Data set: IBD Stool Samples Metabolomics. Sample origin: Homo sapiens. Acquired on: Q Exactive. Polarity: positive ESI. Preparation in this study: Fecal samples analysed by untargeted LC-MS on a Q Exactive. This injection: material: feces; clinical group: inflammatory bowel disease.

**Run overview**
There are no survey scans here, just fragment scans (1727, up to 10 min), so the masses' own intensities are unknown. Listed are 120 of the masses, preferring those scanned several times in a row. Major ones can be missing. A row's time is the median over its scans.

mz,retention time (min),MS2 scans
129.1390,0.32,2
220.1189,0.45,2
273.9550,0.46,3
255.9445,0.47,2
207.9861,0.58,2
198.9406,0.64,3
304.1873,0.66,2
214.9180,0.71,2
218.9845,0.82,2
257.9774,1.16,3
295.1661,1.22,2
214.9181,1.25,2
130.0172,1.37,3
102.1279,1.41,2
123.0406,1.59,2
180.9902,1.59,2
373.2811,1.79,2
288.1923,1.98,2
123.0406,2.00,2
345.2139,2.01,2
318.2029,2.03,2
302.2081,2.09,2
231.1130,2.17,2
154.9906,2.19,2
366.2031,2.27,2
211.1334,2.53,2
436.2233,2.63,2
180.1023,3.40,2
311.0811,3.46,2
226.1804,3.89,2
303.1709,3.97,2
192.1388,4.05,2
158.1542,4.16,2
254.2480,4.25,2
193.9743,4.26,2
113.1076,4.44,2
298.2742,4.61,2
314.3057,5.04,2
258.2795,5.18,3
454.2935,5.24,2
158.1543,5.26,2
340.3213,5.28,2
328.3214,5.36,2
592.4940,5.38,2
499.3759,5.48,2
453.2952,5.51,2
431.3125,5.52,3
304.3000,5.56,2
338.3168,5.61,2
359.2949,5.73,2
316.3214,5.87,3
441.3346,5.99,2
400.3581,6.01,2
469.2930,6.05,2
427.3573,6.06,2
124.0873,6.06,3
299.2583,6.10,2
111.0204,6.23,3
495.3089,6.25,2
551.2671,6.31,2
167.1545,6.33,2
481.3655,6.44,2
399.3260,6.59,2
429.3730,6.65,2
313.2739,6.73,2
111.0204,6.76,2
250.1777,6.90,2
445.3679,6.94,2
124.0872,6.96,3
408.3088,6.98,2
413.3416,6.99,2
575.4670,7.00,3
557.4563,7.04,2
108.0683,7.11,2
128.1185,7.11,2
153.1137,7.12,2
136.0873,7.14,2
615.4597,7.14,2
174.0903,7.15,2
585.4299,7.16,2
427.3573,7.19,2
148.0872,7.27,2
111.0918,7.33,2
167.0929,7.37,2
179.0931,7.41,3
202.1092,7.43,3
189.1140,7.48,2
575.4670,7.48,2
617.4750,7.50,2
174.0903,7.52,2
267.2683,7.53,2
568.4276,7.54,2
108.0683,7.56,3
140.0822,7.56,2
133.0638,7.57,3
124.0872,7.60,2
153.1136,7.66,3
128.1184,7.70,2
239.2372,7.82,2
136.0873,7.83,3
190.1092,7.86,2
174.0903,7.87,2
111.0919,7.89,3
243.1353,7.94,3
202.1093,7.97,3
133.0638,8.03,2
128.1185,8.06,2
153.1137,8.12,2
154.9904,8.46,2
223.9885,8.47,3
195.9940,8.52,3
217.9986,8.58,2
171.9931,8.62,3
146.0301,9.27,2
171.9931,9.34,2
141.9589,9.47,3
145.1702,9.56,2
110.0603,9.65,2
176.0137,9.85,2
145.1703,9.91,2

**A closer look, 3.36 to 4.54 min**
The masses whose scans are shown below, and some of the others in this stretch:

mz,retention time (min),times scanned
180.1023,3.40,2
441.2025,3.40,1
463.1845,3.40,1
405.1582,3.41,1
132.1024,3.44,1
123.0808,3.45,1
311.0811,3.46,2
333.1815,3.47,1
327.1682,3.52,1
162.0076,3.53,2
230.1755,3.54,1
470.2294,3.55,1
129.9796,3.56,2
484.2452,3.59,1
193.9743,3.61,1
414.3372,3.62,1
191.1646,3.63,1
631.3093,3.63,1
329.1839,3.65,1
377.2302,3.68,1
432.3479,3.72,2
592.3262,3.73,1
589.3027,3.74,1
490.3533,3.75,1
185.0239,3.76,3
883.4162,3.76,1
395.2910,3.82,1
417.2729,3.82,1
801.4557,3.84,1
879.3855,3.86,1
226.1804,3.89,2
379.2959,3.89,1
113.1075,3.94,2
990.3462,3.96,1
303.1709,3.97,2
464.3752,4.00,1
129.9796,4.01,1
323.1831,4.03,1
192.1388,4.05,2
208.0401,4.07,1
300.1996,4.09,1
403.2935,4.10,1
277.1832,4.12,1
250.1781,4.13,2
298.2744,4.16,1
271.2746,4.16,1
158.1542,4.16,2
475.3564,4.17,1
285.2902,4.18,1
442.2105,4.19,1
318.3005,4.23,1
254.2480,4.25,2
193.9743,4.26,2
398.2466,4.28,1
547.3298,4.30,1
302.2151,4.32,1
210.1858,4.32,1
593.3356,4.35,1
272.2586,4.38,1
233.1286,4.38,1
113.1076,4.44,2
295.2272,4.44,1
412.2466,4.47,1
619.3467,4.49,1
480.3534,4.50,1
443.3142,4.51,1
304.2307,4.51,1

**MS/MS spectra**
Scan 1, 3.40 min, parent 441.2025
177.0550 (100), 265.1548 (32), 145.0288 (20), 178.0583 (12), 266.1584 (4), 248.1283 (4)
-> C24H28N2O6, seen as [M+H]+. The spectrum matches Diferuloyl putrescine, COc1cc(C=CC(=O)NCCCCNC(=O)C=Cc2ccc(O)c(OC)c2)ccc1O (MSI level 2). Compound class: Benzenoids > Phenols.

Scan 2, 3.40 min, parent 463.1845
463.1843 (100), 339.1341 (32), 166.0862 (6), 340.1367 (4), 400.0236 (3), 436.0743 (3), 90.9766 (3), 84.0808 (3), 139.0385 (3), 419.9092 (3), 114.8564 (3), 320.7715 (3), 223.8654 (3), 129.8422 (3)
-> Comes out with scan 1, and the two masses fit one molecule, C24H28N2O6, as [M+H]+ there and [M+Na]+ here. Tentatively Diferuloyl putrescine, COc1cc(C=CC(=O)NCCCCNC(=O)C=Cc2ccc(O)c(OC)c2)ccc1O (C24H28N2O6, [M+Na]+). (p = 0.51) Likely class: Cinnamic acids and derivatives. This ion alone may not settle the call.

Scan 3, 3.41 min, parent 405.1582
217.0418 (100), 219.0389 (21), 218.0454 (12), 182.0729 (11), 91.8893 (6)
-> Likely formula C21H25ClN2O4 ([M+H]+, ion C21H26ClN2O4+). (p = 0.97). Likely class: Benzene and substituted derivatives.
Ranked candidates for C21H25ClN2O4 [M+H]+: O=C(O)COCCN1CCN(C(c2ccc(Cl)cc2)c2cccc(O)c2)CC1 (in silico) (14%); O=C(O)COCCN1CCN(C(c2ccccc2)c2ccc(Cl)c(O)c2)CC1 (in silico) (8%); none of these (78%)

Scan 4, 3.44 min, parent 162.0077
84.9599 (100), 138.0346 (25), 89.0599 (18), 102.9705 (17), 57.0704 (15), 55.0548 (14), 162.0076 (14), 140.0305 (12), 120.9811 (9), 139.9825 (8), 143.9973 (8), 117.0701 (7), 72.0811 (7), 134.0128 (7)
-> Likely inorganic or metal-containing ion. A better scan would help confirm this. (p = 0.78)

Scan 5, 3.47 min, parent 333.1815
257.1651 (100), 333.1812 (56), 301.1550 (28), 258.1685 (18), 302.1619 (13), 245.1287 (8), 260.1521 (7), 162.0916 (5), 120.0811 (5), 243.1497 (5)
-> Likely formula C18H24N2O4 ([M+H]+, ion C18H25N2O4+). (p = 0.98)

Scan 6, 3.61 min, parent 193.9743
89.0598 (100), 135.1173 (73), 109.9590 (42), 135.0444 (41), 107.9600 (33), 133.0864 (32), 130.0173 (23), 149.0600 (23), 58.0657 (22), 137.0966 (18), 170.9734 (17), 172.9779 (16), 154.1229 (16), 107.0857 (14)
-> Formula: undetermined. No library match.

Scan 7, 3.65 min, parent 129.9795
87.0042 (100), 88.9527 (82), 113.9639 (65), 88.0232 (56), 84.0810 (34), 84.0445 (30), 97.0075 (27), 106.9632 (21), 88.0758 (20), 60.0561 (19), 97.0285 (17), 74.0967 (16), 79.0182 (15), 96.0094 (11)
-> Formula: undetermined. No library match.

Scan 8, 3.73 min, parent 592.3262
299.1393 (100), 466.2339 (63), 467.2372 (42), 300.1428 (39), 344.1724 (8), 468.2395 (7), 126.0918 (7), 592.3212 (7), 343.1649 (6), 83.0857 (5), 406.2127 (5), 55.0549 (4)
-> Small ions: 126.0918 C7H12NO+, 83.0857 C6H11+. Formula: undetermined. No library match.

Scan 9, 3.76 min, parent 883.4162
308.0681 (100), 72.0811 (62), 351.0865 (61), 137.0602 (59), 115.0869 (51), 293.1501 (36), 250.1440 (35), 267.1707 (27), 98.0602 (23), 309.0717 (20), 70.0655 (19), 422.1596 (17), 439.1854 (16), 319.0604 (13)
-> Small ions: 137.0602 C8H9O2+, 115.0869 C5H11N2O+, 98.0602 C5H8NO+, 72.0811 C4H10N+, 70.0655 C4H8N+. Formula: undetermined. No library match.

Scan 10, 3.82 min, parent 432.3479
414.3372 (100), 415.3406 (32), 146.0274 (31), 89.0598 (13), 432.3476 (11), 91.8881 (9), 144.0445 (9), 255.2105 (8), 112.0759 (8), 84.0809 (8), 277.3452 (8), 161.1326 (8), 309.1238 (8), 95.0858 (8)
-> Ion formula C27H46NO3+; adduct and structure open. (p = 0.98)

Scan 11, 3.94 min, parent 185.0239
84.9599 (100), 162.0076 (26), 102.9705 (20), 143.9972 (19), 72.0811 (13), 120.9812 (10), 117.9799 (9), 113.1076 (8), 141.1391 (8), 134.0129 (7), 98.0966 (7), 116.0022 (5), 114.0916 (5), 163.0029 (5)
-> Probably not a sample metabolite as such: calcium adduct ion, CaC5H9N2O3+. (p = 0.93)

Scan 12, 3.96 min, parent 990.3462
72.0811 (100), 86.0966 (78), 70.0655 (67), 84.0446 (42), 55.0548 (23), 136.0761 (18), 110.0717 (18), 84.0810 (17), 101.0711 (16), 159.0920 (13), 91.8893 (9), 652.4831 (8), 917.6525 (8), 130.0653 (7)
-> Small ions: 86.0966 C5H12N+, 84.0446 C4H6NO+, 72.0811 C4H10N+, 70.0655 C4H8N+, 55.0548 C4H7+. Formula: undetermined. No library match.

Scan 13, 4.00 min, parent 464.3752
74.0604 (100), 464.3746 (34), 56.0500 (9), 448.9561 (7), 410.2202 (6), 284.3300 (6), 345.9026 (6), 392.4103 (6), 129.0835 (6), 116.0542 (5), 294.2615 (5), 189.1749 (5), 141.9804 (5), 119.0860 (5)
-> Best ion formula, uncertain: C28H50NO4+. A better scan would help confirm this. (p = 0.67)

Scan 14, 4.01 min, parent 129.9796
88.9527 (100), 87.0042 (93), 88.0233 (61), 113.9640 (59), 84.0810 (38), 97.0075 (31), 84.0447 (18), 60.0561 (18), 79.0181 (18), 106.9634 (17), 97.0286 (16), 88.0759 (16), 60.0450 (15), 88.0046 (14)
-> Formula: undetermined. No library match.

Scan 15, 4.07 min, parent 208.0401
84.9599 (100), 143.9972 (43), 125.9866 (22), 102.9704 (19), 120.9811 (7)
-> Probably not a sample metabolite as such: calcium adduct ion, CaC7H10N3O2+. (p = 0.80)

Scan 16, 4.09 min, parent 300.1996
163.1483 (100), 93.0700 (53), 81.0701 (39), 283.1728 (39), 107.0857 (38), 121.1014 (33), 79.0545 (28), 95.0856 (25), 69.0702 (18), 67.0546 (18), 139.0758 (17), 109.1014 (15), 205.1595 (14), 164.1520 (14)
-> Ion formula C16H30NO2S+; adduct and structure open. (p = 0.93)

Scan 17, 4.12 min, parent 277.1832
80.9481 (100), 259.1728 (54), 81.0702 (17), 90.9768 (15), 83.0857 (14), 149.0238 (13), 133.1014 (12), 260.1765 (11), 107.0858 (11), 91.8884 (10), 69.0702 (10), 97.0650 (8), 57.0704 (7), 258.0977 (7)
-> Precursor loses H2O to 259.1728. Likely formula C14H28O3S ([M+H]+, ion C14H29O3S+). Much of the strong signal is not assigned to this ion.

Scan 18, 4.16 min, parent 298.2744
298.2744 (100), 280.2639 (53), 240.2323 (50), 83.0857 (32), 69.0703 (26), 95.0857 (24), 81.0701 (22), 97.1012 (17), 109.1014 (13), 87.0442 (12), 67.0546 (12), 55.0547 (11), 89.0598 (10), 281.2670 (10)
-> Ion formula C18H36NO2+; adduct and structure open. (p = 0.99)

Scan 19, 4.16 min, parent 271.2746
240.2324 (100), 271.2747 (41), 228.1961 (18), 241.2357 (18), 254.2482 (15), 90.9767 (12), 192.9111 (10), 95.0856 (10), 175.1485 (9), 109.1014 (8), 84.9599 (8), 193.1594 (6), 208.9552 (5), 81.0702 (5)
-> Precursor loses NH3 to 254.2482, CH5N to 240.2324. Likely formula C16H34N2O ([M+H]+, ion C16H35N2O+). (p = 0.83)

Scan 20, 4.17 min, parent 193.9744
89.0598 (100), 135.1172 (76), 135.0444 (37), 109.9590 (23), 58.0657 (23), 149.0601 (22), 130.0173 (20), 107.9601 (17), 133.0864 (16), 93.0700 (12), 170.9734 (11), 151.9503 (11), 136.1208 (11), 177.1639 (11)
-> Formula: undetermined. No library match.

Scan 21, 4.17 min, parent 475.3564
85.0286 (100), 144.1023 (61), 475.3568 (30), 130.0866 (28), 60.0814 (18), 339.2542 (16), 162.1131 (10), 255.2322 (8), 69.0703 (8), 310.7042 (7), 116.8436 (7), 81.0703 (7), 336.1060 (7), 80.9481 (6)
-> Small ions: 162.1131 C7H16NO3+, 144.1023 C7H14NO2+, 130.0866 C6H12NO2+, 85.0286 C4H5O2+, 60.0814 C3H10N+. Candidate ion formulas, none certain: C25H51N2O4S+ 0.27. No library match.

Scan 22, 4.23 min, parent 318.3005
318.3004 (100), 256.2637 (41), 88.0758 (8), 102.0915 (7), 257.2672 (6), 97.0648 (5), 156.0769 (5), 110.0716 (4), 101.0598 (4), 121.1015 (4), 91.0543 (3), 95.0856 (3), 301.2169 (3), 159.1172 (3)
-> Ion formula C18H40NO3+; adduct and structure open. (p = 0.95)

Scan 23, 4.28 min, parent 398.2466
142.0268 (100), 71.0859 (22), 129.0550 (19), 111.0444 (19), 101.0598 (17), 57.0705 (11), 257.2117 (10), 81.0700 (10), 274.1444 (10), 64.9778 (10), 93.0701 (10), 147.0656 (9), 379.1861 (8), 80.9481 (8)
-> Small ions: 129.0550 C6H9O3+, 111.0444 C6H7O2+, 101.0598 C5H9O2+, 71.0859 C5H11+, 57.0705 C4H9+. Candidate ion formulas, none certain: C21H37NO4P+ 0.15. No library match.

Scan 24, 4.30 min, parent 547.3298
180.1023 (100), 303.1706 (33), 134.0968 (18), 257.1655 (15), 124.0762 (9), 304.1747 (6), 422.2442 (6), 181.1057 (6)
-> Best ion formula, uncertain: C32H43N4O4+. (p = 0.58)

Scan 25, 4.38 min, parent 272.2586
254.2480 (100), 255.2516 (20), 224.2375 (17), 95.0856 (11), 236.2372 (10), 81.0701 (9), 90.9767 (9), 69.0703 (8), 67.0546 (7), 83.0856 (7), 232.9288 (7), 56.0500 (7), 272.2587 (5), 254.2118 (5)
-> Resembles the [M+H]+ spectrum of SPB 17:1;O2 (m/z 286.2741); the precursor differs by -CH2. Likely C16H33NO2, observed as [M+H]+. The scaffold is a hypothesis.

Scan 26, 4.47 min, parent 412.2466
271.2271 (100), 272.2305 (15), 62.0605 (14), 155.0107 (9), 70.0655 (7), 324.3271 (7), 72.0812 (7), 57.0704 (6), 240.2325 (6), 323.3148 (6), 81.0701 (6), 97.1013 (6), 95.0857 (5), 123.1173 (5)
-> Level 3: LPE 13:0 | C18H38NO7P | [M+H]+.

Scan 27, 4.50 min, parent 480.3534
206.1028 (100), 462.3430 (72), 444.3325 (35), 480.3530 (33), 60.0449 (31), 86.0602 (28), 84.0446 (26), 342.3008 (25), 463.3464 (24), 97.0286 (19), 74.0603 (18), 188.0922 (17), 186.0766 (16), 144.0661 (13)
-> Ion formula C24H50NO8+; adduct and structure open. (p = 0.98)

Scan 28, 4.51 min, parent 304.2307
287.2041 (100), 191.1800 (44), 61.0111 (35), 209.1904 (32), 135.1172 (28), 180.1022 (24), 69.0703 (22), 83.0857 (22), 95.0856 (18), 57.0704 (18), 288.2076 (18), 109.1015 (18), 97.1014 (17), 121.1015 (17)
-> Ion formula C16H34NO2S+; adduct and structure open. (p = 0.92)

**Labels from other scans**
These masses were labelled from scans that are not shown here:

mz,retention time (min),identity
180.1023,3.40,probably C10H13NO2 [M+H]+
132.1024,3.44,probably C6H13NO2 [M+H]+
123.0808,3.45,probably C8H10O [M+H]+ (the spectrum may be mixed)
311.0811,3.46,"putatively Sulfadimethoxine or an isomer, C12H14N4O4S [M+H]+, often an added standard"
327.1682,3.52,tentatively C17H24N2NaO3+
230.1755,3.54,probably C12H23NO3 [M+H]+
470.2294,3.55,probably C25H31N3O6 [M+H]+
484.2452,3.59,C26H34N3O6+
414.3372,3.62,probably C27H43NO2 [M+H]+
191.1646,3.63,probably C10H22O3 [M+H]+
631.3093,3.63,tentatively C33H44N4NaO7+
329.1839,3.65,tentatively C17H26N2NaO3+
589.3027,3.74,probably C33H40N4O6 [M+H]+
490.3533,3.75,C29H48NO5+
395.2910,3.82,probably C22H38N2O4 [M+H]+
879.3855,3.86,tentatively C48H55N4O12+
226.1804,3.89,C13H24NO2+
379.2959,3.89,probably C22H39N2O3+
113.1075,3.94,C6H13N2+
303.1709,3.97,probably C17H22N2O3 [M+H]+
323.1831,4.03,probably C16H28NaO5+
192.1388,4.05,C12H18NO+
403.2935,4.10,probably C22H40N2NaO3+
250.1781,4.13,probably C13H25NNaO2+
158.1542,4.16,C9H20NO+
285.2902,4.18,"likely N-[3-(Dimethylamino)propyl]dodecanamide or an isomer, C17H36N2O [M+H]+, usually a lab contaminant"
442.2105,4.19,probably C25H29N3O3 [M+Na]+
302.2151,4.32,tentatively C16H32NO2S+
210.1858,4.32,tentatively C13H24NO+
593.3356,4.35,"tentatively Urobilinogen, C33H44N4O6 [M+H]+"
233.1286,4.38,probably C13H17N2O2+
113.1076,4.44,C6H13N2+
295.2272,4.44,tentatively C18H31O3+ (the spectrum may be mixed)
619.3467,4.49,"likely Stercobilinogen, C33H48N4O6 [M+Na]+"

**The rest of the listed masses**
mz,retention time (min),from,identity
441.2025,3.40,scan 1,"putatively Diferuloyl putrescine, C24H28N2O6 [M+H]+"
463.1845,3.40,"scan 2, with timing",probably [M+Na]+ of the molecule that gives 441.2025 (putatively Diferuloyl putrescine)
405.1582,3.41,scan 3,probably C21H25ClN2O4 [M+H]+
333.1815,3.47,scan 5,probably C18H24N2O4 [M+H]+
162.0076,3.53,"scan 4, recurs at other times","probably an inorganic or metal-containing ion (perhaps background, or a peak's tail)"
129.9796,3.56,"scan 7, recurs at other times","unlabelled (perhaps background, or a peak's tail)"
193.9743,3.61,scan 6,unlabelled
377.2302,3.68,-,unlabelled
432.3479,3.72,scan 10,C27H46NO3+
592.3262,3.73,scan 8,unlabelled
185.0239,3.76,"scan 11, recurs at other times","probably a calcium adduct ion (perhaps background, or a peak's tail)"
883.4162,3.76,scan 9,unlabelled
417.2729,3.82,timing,probably [M+Na]+ of the molecule that gives 395.2910 (C22H38N2O4)
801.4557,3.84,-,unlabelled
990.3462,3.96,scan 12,unlabelled
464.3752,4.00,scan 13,tentatively C28H50NO4+
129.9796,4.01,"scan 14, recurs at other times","unlabelled (perhaps background, or a peak's tail)"
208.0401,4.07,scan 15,probably a calcium adduct ion
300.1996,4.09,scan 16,C16H30NO2S+
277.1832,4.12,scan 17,probably C14H28O3S [M+H]+ (the spectrum may be mixed)
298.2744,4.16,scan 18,C18H36NO2+
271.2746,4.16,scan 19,probably C16H34N2O [M+H]+
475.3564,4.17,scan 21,unlabelled
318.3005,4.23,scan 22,C18H40NO3+
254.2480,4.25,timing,probably [M+H-NH3]+ of the molecule that gives 271.2746 (C16H34N2O)
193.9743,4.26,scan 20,unlabelled
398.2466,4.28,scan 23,unlabelled
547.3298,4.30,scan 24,tentatively C32H43N4O4+
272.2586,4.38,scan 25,probably C16H33NO2 [M+H]+
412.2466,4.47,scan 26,"LPE 13:0, C18H38NO7P [M+H]+"
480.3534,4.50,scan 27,C24H50NO8+
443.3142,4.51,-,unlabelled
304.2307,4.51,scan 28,C16H34NO2S+

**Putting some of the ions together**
- At 3.40 min, 2 masses probably come from one molecule, putatively Diferuloyl putrescine (C24H28N2O6): 441.2025 [M+H]+ and 463.1845 [M+Na]+.
- At 3.82 min, 2 masses probably come from one molecule, C22H38N2O4: 395.2910 [M+H]+ and 417.2729 [M+Na]+.
- At 4.16 min, 2 masses probably come from one molecule, C16H34N2O: 271.2746 [M+H]+ and 254.2480 [M+H-NH3]+.